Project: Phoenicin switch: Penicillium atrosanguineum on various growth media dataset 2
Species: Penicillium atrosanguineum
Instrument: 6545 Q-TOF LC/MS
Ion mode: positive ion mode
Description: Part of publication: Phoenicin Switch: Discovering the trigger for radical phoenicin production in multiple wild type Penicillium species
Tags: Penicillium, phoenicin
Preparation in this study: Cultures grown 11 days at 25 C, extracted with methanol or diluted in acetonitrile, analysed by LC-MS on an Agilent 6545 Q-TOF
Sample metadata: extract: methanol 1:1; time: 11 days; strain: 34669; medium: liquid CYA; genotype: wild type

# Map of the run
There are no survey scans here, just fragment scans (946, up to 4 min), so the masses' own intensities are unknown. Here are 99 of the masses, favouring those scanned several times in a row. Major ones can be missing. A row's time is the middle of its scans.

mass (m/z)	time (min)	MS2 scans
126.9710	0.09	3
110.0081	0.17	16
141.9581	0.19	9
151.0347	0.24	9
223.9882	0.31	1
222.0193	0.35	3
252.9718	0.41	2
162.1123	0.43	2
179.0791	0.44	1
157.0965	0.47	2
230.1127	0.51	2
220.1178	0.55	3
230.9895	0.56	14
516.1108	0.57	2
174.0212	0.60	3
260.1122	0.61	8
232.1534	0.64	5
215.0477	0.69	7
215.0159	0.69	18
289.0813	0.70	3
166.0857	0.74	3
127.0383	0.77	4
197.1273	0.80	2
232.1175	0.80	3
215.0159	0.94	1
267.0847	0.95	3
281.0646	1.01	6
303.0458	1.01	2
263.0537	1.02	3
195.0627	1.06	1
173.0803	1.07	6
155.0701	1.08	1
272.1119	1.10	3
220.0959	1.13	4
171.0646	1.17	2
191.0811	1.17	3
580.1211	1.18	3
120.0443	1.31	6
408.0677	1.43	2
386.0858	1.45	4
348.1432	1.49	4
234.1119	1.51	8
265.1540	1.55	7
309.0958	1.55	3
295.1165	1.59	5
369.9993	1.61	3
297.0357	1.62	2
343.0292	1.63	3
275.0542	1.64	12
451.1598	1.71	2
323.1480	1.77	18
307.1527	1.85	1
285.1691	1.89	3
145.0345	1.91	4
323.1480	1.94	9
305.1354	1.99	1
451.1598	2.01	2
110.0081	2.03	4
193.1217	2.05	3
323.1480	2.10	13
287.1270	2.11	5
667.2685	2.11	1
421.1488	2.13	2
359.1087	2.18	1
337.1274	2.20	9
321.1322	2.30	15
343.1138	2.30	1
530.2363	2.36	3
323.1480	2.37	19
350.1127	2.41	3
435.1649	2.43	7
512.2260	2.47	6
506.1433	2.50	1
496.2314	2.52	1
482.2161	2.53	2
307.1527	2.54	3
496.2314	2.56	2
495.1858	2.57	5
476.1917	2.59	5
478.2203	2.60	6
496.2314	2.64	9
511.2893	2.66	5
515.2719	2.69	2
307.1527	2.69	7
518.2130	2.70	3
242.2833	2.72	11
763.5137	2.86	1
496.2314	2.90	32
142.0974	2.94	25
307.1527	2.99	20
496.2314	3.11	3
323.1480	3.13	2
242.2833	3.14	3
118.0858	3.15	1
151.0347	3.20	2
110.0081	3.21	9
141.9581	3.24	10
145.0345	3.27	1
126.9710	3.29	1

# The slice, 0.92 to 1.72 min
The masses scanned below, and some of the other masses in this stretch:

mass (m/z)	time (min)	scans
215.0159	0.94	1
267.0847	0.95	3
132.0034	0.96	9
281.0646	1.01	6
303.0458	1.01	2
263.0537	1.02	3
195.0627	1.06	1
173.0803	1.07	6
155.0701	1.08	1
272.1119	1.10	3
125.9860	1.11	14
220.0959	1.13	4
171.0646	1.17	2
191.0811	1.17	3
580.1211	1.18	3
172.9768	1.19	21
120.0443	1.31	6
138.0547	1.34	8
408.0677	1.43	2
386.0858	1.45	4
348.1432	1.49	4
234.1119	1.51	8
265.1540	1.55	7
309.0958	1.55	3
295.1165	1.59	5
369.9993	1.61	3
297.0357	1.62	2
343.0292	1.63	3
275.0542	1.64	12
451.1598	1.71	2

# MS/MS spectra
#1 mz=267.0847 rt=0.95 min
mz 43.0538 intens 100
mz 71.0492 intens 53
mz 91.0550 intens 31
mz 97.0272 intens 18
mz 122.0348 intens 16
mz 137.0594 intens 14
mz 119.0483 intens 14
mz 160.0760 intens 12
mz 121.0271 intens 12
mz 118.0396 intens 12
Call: Tentative composition C13H15O6+. This scan alone may not settle the call.
Peak formulas, by exact mass: m/z 43.0538 C3H7+ | m/z 71.0492 C4H7O+ | m/z 91.0550 C7H7+ | m/z 97.0272 C5H5O2+ | m/z 119.0483 C8H7O+ | m/z 121.0271 C7H5O2+ | m/z 137.0594 C8H9O2+

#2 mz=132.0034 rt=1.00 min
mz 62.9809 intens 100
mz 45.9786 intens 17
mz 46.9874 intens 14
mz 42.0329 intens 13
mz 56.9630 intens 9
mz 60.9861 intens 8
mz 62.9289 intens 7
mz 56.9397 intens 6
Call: Reads as inorganic or metal-containing ion.

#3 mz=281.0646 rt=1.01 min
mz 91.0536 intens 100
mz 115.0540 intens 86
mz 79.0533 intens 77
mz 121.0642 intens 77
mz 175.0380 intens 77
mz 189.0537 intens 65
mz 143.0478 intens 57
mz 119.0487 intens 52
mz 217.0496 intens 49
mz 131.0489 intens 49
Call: Likely formula C13H12O7 ([M+H]+, ion C13H13O7+).
Peak formulas, by exact mass: m/z 79.0533 C6H7+ | m/z 91.0536 C7H7+ | m/z 115.0540 C9H7+ | m/z 119.0487 C8H7O+ | m/z 121.0642 C8H9O+ | m/z 131.0489 C9H7O+ | m/z 143.0478 C10H7O+ | m/z 175.0380 C10H7O3+ | m/z 189.0537 C11H9O3+ loss of C2H4O4 | m/z 217.0496 C12H9O4+ loss of CH2O2 + H2O

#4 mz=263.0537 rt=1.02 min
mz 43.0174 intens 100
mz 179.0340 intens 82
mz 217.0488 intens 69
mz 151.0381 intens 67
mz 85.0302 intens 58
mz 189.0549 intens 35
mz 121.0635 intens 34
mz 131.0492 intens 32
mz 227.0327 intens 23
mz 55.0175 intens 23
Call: Elutes with scan 3, and the two masses fit one molecule, C13H12O7, as [M+H]+ there and [M+H-H2O]+ here. So this ion is probably C13H11O6+.
Peak formulas, by exact mass: m/z 43.0174 C2H3O+ | m/z 55.0175 C3H3O+ | m/z 131.0492 C9H7O+ | m/z 151.0381 C8H7O3+ | m/z 179.0340 C9H7O4+ loss of C4H4O2 | m/z 189.0549 C11H9O3+ loss of C2H2O3 | m/z 217.0488 C12H9O4+ loss of CH2O2 | m/z 227.0327 C13H7O4+ loss of 2 H2O
Ranked candidates: 4-hydroxy-6-[2-(2,4,5-trihydroxyphenyl)ethenyl]pyran-2-one, O=c1cc(O)cc(C=Cc2cc(O)c(O)cc2O)o1 as [M+H]+, p=0.10 | Arthrinone, COc1cc(O)c2c(c1)C(O)C13COC(O)C1(O3)C2=O as [M+H-H2O]+, p=0.04 | not listed, p=0.86

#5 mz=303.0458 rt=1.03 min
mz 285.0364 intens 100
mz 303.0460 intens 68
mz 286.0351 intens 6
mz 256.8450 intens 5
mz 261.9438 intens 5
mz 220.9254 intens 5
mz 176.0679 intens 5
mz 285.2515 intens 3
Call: Appears at about the same time as scan 3, and together they fit one molecule, C13H12O7, as [M+H]+ there and [M+Na]+ here. The ion is then C13H12NaO7+.
Peak formulas, by exact mass: m/z 285.0364 C13H10NaO6+ loss of H2O | m/z 303.0460 C13H12NaO7+ (precursor)

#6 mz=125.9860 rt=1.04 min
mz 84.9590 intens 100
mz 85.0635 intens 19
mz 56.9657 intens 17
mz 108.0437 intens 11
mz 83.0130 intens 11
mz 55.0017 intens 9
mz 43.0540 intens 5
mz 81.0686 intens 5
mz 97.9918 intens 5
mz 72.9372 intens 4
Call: Reads as inorganic or metal-containing ion.

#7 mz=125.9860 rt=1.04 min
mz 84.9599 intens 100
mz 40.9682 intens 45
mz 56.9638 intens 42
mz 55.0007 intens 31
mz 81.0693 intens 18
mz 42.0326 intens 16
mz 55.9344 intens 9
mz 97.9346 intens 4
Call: Reads as inorganic or metal-containing ion.

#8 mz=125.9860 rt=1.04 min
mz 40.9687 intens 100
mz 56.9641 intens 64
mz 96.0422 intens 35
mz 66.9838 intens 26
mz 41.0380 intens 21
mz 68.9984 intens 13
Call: Reads as inorganic or metal-containing ion. This scan alone may not settle the call.

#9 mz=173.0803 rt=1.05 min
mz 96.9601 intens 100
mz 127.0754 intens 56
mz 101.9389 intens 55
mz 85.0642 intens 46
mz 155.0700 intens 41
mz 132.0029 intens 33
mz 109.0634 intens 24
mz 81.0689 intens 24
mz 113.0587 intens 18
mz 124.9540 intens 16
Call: Ion formula C8H13O4+; adduct and structure open. This scan alone may not settle the call. Much of the strong signal is not assigned to this ion.

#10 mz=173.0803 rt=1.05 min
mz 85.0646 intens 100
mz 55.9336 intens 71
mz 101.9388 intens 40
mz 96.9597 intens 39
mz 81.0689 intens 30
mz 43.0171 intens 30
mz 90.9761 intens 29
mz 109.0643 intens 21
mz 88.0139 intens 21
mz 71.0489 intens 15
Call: Likely formula C8H12O4 ([M+H]+, ion C8H13O4+).
Peak formulas, by exact mass: m/z 43.0171 C2H3O+ | m/z 71.0489 C4H7O+ | m/z 81.0689 C6H9+ loss of C2H4O4 | m/z 85.0646 C5H9O+ loss of C3H4O3 | m/z 109.0643 C7H9O+ loss of CH2O2 + H2O

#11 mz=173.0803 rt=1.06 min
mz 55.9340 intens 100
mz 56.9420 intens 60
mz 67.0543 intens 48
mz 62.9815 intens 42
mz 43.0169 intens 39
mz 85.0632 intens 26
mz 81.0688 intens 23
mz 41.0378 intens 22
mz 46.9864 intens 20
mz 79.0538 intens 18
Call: Likely formula C8H12O4 ([M+H]+, ion C8H13O4+). Much of the strong signal is not assigned to this ion.

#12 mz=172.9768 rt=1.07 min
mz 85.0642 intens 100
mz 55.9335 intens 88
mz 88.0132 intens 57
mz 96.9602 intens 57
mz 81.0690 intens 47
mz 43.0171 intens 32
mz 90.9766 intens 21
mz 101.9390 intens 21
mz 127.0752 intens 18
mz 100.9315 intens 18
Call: Probably not a sample metabolite as such: iron adduct ion, FeC4H7NO3+.

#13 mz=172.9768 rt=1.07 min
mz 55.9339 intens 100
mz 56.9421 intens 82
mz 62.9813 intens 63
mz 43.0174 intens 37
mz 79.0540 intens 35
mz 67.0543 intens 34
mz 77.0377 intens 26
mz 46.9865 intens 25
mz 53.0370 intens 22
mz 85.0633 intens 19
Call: Probably not a sample metabolite as such: iron adduct ion, FeC4H7NO3+.

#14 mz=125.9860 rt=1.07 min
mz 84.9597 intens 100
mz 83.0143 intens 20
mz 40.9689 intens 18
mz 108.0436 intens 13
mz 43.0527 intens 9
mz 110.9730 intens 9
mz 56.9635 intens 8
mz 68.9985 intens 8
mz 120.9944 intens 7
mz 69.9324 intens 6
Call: Probably not a sample metabolite as such: calcium adduct ion, CaC3H4NO2+.

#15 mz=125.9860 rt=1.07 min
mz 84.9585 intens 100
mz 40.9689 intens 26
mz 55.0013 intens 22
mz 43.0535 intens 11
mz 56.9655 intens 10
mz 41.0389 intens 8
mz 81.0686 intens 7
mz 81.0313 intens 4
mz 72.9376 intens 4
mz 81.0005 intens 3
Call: Reads as inorganic or metal-containing ion.

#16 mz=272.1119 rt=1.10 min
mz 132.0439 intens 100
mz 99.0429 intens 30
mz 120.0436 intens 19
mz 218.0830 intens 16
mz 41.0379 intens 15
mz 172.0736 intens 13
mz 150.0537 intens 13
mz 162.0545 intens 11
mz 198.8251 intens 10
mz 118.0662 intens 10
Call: Tentatively O=C(O)c1ccccc1NCC(O)C(O)C(O)CO (C12H17NO6, [M+H]+).
Peak formulas, by exact mass: m/z 41.0379 C3H5+ | m/z 99.0429 C5H7O2+ | m/z 118.0662 C8H8N+ | m/z 120.0436 C7H6NO+ | m/z 132.0439 C8H6NO+ | m/z 150.0537 C8H8NO2+ | m/z 162.0545 C9H8NO2+ | m/z 172.0736 C11H10NO+ | m/z 218.0830 C12H12NO3+ loss of 3 H2O
Ranked candidates for C12H17NO6 [M+H]+: O=C(O)c1ccccc1NCC(O)C(O)C(O)CO, p=0.70 | not listed, p=0.30

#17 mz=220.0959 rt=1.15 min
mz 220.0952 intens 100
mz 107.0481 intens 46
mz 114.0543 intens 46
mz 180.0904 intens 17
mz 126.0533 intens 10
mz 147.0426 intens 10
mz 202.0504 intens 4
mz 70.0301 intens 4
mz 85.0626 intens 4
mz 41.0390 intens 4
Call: Tentative composition C12H14NO3+.
Peak formulas, by exact mass: m/z 41.0390 C3H5+ | m/z 70.0301 C3H4NO+ | m/z 107.0481 C7H7O+ | m/z 114.0543 C5H8NO2+ | m/z 126.0533 C6H8NO2+ loss of C6H6O | m/z 147.0426 C9H7O2+ loss of C3H7NO | m/z 220.0952 C12H14NO3+ (precursor)

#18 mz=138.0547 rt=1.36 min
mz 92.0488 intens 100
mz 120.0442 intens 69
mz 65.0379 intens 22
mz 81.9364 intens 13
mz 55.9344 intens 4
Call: Ion formula C7H8NO2+; adduct and structure open.
Peak formulas, by exact mass: m/z 65.0379 C5H5+ loss of C2H3NO2 | m/z 92.0488 C6H6N+ loss of CH2O2 | m/z 120.0442 C7H6NO+ loss of H2O

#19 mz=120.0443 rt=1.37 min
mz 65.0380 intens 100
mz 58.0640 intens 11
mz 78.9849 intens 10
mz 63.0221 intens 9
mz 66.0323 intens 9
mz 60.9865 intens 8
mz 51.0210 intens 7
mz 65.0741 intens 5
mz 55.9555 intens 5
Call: Ion formula C7H6NO+; adduct and structure open.
Peak formulas, by exact mass: m/z 51.0210 C4H3+ loss of C3H3NO | m/z 63.0221 C5H3+ loss of C2H3NO | m/z 65.0380 C5H5+ loss of C2HNO | m/z 66.0323 C4H4N+ loss of C3H2O

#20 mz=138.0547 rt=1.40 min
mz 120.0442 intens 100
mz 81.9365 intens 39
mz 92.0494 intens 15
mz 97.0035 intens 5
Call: Ion formula C7H8NO2+; adduct and structure open.
Peak formulas, by exact mass: m/z 92.0494 C6H6N+ loss of CH2O2 | m/z 120.0442 C7H6NO+ loss of H2O

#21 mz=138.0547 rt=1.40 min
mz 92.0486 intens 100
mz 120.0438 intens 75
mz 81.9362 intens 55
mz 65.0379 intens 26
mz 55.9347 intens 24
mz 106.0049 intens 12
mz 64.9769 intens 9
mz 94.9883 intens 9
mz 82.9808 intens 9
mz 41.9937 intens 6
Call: Ion formula C7H8NO2+; adduct and structure open.
Peak formulas, by exact mass: m/z 65.0379 C5H5+ loss of C2H3NO2 | m/z 92.0486 C6H6N+ loss of CH2O2 | m/z 120.0438 C7H6NO+ loss of H2O

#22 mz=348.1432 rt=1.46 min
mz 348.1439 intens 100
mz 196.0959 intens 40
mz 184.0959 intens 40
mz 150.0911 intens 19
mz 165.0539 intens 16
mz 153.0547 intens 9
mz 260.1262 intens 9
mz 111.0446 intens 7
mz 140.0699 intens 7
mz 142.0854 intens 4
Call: Likely formula C18H21NO6 ([M+H]+, ion C18H22NO6+).
Peak formulas, by exact mass: m/z 111.0446 C6H7O2+ | m/z 140.0699 C7H10NO2+ | m/z 142.0854 C7H12NO2+ | m/z 150.0911 C9H12NO+ | m/z 153.0547 C8H9O3+ | m/z 165.0539 C9H9O3+ | m/z 184.0959 C9H14NO3+ | m/z 196.0959 C10H14NO3+ | m/z 260.1262 C15H18NO3+ loss of C3H4O3 | m/z 348.1439 C18H22NO6+ (precursor)

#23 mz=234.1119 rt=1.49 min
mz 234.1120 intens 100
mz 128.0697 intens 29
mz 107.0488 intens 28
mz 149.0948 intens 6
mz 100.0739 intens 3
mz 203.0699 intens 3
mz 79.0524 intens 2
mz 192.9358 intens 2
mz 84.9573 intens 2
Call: Likely formula C13H15NO3 ([M+H]+, ion C13H16NO3+).
Peak formulas, by exact mass: m/z 79.0524 C6H7+ | m/z 100.0739 C5H10NO+ | m/z 107.0488 C7H7O+ | m/z 128.0697 C6H10NO2+ | m/z 149.0948 C10H13O+ loss of C3H3NO2 | m/z 203.0699 C12H11O3+ loss of CH5N | m/z 234.1120 C13H16NO3+ (precursor)

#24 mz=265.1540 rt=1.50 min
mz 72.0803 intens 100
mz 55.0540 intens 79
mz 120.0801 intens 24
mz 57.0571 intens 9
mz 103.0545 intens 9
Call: [M+H]+, C14H20N2O3, CC(C)C(N)C(=O)NC(Cc1ccccc1)C(=O)O, Valylphenylalanine [level 2].
Peak formulas, by exact mass: m/z 55.0540 C4H7+ | m/z 72.0803 C4H10N+ valine immonium | m/z 103.0545 C8H7+ | m/z 120.0801 C8H10N+ phenylalanine immonium

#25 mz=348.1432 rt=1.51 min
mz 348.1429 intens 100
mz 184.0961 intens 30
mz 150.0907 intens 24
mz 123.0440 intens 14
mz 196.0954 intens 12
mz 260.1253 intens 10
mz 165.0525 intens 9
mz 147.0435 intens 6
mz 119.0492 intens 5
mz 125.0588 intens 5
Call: Likely formula C18H21NO6 ([M+H]+, ion C18H22NO6+).
Peak formulas, by exact mass: m/z 119.0492 C8H7O+ | m/z 123.0440 C7H7O2+ | m/z 125.0588 C7H9O2+ | m/z 147.0435 C9H7O2+ | m/z 150.0907 C9H12NO+ | m/z 165.0525 C9H9O3+ | m/z 184.0961 C9H14NO3+ | m/z 196.0954 C10H14NO3+ | m/z 348.1429 C18H22NO6+ (precursor)

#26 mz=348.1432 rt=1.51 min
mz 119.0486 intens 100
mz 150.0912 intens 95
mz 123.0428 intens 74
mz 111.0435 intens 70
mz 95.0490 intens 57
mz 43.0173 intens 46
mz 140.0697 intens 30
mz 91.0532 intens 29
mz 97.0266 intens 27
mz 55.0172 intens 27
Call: Likely formula C18H21NO6 ([M+H]+, ion C18H22NO6+).
Peak formulas, by exact mass: m/z 43.0173 C2H3O+ | m/z 55.0172 C3H3O+ | m/z 91.0532 C7H7+ | m/z 95.0490 C6H7O+ | m/z 97.0266 C5H5O2+ | m/z 111.0435 C6H7O2+ | m/z 119.0486 C8H7O+ | m/z 123.0428 C7H7O2+ | m/z 140.0697 C7H10NO2+ | m/z 150.0912 C9H12NO+

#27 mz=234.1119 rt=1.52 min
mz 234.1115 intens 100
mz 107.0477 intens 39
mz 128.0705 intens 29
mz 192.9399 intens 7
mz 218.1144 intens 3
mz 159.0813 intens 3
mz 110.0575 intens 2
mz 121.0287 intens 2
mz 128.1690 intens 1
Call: Ion formula C13H16NO3+; adduct and structure open.
Peak formulas, by exact mass: m/z 107.0477 C7H7O+ | m/z 121.0287 C7H5O2+ | m/z 128.0705 C6H10NO2+ | m/z 159.0813 C11H11O+ loss of C2H5NO2 | m/z 234.1115 C13H16NO3+ (precursor)

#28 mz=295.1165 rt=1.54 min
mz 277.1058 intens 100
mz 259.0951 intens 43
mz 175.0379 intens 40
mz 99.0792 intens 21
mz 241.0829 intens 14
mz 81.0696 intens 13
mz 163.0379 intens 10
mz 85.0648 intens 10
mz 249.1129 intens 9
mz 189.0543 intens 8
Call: Likely formula C15H18O6 ([M+H]+, ion C15H19O6+).
Peak formulas, by exact mass: m/z 81.0696 C6H9+ | m/z 85.0648 C5H9O+ | m/z 99.0792 C6H11O+ | m/z 163.0379 C9H7O3+ | m/z 175.0379 C10H7O3+ | m/z 189.0543 C11H9O3+ | m/z 241.0829 C15H13O3+ loss of 3 H2O | m/z 249.1129 C14H17O4+ loss of CH2O2 | m/z 259.0951 C15H15O4+ loss of 2 H2O | m/z 277.1058 C15H17O5+ loss of H2O

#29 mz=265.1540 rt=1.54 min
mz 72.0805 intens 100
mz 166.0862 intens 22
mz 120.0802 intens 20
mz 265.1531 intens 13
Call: Neutral formula C14H20N2O3 ([M+H]+); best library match Valylphenylalanine, SMILES C(N)(C(=O)NC(Cc1ccccc1)C(=O)O)C(C)C.
Peak formulas, by exact mass: m/z 72.0805 C4H10N+ valine immonium | m/z 120.0802 C8H10N+ phenylalanine immonium | m/z 166.0862 C9H12NO2+ loss of C5H9NO | m/z 265.1531 C14H21N2O3+ (precursor)

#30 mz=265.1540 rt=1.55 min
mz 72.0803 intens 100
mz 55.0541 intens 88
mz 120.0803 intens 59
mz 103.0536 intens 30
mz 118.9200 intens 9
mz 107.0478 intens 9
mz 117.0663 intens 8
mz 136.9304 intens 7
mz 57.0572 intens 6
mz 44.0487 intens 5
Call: Valylphenylalanine, C14H20N2O3, [M+H]+, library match (level 2). SMILES CC(C)C(N)C(=O)NC(Cc1ccccc1)C(=O)O.
Peak formulas, by exact mass: m/z 55.0541 C4H7+ | m/z 72.0803 C4H10N+ valine immonium | m/z 103.0536 C8H7+ | m/z 107.0478 C7H7O+ | m/z 120.0803 C8H10N+ phenylalanine immonium

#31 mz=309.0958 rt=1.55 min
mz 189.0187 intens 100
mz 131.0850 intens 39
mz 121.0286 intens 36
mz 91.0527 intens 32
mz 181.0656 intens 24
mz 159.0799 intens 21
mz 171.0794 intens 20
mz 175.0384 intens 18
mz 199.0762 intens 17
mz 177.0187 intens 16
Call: Tentative composition C15H17O7+.
Peak formulas, by exact mass: m/z 91.0527 C7H7+ | m/z 121.0286 C7H5O2+ | m/z 131.0850 C10H11+ | m/z 159.0799 C11H11O+ | m/z 171.0794 C12H11O+ | m/z 175.0384 C10H7O3+ | m/z 177.0187 C9H5O4+ | m/z 181.0656 C13H9O+ | m/z 199.0762 C13H11O2+

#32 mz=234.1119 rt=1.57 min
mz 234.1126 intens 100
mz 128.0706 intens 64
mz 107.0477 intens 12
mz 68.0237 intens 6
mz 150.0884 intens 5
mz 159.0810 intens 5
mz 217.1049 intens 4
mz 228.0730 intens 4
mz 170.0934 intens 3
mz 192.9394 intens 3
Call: Likely formula C13H15NO3 ([M+H]+, ion C13H16NO3+).
Peak formulas, by exact mass: m/z 107.0477 C7H7O+ | m/z 128.0706 C6H10NO2+ | m/z 159.0810 C11H11O+ loss of C2H5NO2 | m/z 234.1126 C13H16NO3+ (precursor)

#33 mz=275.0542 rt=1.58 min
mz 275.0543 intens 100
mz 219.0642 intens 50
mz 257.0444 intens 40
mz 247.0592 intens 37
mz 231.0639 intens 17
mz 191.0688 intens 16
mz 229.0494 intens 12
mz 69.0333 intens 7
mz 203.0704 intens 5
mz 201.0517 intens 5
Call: Likely formula C14H10O6 ([M+H]+, ion C14H11O6+).
Peak formulas, by exact mass: m/z 69.0333 C4H5O+ | m/z 191.0688 C11H11O3+ loss of C3O3 | m/z 201.0517 C12H9O3+ loss of C2H2O3 | m/z 203.0704 C12H11O3+ loss of C2O3 | m/z 219.0642 C12H11O4+ loss of C2O2 | m/z 229.0494 C13H9O4+ loss of CH2O2 | m/z 231.0639 C13H11O4+ loss of CO2 | m/z 247.0592 C13H11O5+ loss of CO | m/z 257.0444 C14H9O5+ loss of H2O | m/z 275.0543 C14H11O6+ (precursor)
Ranked candidates for C14H10O6 [M+H]+: 3,4,8,9-tetrahydroxy-1-methylbenzo[c]chromen-6-one, Cc1cc(O)c(O)c2oc(=O)c3cc(O)c(O)cc3c12, p=0.06 | 3,4,9,10-tetrahydroxy-8-methylbenzo[c]chromen-6-one, Cc1cc2c(=O)oc3c(O)c(O)ccc3c2c(O)c1O, p=0.04 | 1,2,3-trihydroxy-6-methoxyxanthen-9-one, COc1ccc2c(=O)c3c(O)c(O)c(O)cc3oc2c1, p=0.04 | not listed, p=0.86

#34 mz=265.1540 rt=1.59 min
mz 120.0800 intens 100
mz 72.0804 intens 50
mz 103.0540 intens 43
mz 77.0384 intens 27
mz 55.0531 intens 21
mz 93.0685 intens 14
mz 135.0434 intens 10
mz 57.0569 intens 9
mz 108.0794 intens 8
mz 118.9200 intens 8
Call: Formula C14H20N2O3, ion [M+H]+. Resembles Valylphenylalanine (CC(C)C(N)C(=O)NC(Cc1ccccc1)C(=O)O) but not peak for peak; possibly an isomer.
Peak formulas, by exact mass: m/z 55.0531 C4H7+ | m/z 72.0804 C4H10N+ | m/z 77.0384 C6H5+ | m/z 93.0685 C7H9+ | m/z 103.0540 C8H7+ | m/z 120.0800 C8H10N+

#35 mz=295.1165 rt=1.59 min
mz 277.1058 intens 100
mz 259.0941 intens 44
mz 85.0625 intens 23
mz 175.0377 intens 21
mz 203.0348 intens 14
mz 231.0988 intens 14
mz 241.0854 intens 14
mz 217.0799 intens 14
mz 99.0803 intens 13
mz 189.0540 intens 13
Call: Likely formula C15H18O6 ([M+H]+, ion C15H19O6+).
Peak formulas, by exact mass: m/z 99.0803 C6H11O+ | m/z 175.0377 C10H7O3+ | m/z 189.0540 C11H9O3+ | m/z 231.0988 C14H15O3+ loss of CH2O2 + H2O | m/z 241.0854 C15H13O3+ loss of 3 H2O | m/z 259.0941 C15H15O4+ loss of 2 H2O | m/z 277.1058 C15H17O5+ loss of H2O

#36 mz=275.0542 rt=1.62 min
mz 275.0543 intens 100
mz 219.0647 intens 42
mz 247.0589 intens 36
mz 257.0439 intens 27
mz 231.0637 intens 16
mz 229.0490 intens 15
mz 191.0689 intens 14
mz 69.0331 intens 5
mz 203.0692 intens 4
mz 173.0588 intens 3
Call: Likely formula C14H10O6 ([M+H]+, ion C14H11O6+).
Peak formulas, by exact mass: m/z 69.0331 C4H5O+ | m/z 173.0588 C11H9O2+ | m/z 191.0689 C11H11O3+ loss of C3O3 | m/z 203.0692 C12H11O3+ loss of C2O3 | m/z 219.0647 C12H11O4+ loss of C2O2 | m/z 229.0490 C13H9O4+ loss of CH2O2 | m/z 231.0637 C13H11O4+ loss of CO2 | m/z 247.0589 C13H11O5+ loss of CO | m/z 257.0439 C14H9O5+ loss of H2O | m/z 275.0543 C14H11O6+ (precursor)
Ranked candidates for C14H10O6 [M+H]+: 3,4,8,9-tetrahydroxy-1-methylbenzo[c]chromen-6-one, Cc1cc(O)c(O)c2oc(=O)c3cc(O)c(O)cc3c12, p=0.06 | 3,4,9,10-tetrahydroxy-8-methylbenzo[c]chromen-6-one, Cc1cc2c(=O)oc3c(O)c(O)ccc3c2c(O)c1O, p=0.04 | 1,2,3-trihydroxy-6-methoxyxanthen-9-one, COc1ccc2c(=O)c3c(O)c(O)c(O)cc3oc2c1, p=0.04 | not listed, p=0.86

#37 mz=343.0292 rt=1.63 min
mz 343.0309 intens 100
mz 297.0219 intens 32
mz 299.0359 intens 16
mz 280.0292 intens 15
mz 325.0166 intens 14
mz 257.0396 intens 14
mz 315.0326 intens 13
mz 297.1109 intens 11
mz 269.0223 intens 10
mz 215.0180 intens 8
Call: C17H11ClN2O2S, seen as [M+H]+; assigned to Tilomisole, O=C(O)Cc1sc2nc3ccccc3n2c1-c1ccc(Cl)cc1.
Peak formulas, by exact mass: m/z 215.0180 C12H7O2S+ | m/z 257.0396 C13H9N2O2S+ loss of C4H3Cl | m/z 297.0219 C16H10ClN2S+ loss of CH2O2 | m/z 315.0326 C16H12ClN2OS+ loss of CO | m/z 325.0166 C17H10ClN2OS+ loss of H2O | m/z 343.0309 C17H12ClN2O2S+ (precursor)
Ranked candidates for C17H11ClN2O2S [M+H]+: Tilomisole, O=C(O)Cc1sc2nc3ccccc3n2c1-c1ccc(Cl)cc1, p=1.00 | not listed, p=0.00

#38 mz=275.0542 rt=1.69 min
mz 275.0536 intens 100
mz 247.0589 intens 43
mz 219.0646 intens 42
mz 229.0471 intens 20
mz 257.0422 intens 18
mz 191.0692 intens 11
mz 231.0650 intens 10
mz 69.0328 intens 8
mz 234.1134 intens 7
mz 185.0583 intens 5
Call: Tentative composition C14H11O6+.
Peak formulas, by exact mass: m/z 69.0328 C4H5O+ | m/z 185.0583 C12H9O2+ loss of C2H2O4 | m/z 191.0692 C11H11O3+ loss of C3O3 | m/z 219.0646 C12H11O4+ loss of C2O2 | m/z 229.0471 C13H9O4+ loss of CH2O2 | m/z 231.0650 C13H11O4+ loss of CO2 | m/z 247.0589 C13H11O5+ loss of CO | m/z 257.0422 C14H9O5+ loss of H2O | m/z 275.0536 C14H11O6+ (precursor)
Ranked candidates for C14H10O6 [M+H]+: 3,4,8,9-tetrahydroxy-1-methylbenzo[c]chromen-6-one, Cc1cc(O)c(O)c2oc(=O)c3cc(O)c(O)cc3c12, p=0.06 | 3,4,9,10-tetrahydroxy-8-methylbenzo[c]chromen-6-one, Cc1cc2c(=O)oc3c(O)c(O)ccc3c2c(O)c1O, p=0.04 | 1,2,3-trihydroxy-6-methoxyxanthen-9-one, COc1ccc2c(=O)c3c(O)c(O)c(O)cc3oc2c1, p=0.04 | not listed, p=0.86

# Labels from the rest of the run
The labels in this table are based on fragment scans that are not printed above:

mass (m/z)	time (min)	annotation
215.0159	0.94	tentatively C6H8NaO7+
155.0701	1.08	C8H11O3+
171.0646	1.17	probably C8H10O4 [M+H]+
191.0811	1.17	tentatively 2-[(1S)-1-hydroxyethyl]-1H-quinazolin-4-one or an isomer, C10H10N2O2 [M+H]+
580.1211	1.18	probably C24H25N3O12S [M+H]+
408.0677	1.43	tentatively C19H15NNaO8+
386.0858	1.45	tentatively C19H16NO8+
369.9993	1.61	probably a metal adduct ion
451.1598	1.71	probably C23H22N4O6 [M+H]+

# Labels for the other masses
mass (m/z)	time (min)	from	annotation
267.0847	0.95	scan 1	tentatively C13H15O6+
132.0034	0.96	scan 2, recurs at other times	probably an inorganic or metal-containing ion (perhaps background, or a peak's tail)
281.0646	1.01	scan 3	probably C13H12O7 [M+H]+
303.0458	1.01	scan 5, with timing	probably [M+Na]+ of the molecule that gives 281.0646 (C13H12O7)
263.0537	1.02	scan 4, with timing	probably [M+H-H2O]+ of the molecule that gives 281.0646 (C13H12O7)
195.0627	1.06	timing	probably [M+Na]+ of the molecule that gives 173.0803 (C8H12O4)
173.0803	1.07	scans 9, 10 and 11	probably C8H12O4 [M+H]+
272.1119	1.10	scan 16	tentatively O=C(O)c1ccccc1NCC(O)C(O)C(O)CO, C12H17NO6 [M+H]+
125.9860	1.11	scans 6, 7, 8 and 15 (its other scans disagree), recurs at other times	probably an inorganic or metal-containing ion (perhaps background, or a peak's tail)
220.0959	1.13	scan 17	tentatively C12H14NO3+
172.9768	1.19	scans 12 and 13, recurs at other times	probably an iron adduct ion (perhaps background, or a peak's tail)
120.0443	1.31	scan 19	C7H6NO+
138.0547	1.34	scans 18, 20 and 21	C7H8NO2+
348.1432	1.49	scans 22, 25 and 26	probably C18H21NO6 [M+H]+
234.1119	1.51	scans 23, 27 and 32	probably C13H15NO3 [M+H]+
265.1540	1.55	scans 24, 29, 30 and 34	putatively Valylphenylalanine, C14H20N2O3 [M+H]+
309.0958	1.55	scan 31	tentatively C15H17O7+
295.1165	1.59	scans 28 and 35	probably C15H18O6 [M+H]+
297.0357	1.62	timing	probably [M+Na]+ of the molecule that gives 275.0542 (C14H10O6)
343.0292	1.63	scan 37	Tilomisole, C17H11ClN2O2S [M+H]+
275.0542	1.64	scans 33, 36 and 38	probably C14H10O6 [M+H]+

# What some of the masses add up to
- At 1.01 min, 3 masses probably come from one molecule, C13H12O7: 281.0646 [M+H]+, 303.0458 [M+Na]+ and 263.0537 [M+H-H2O]+.
- At 1.07 min, 2 masses probably come from one molecule, C8H12O4: 173.0803 [M+H]+ and 195.0627 [M+Na]+.
- At 1.64 min, 2 masses probably come from one molecule, C14H10O6: 275.0542 [M+H]+ and 297.0357 [M+Na]+.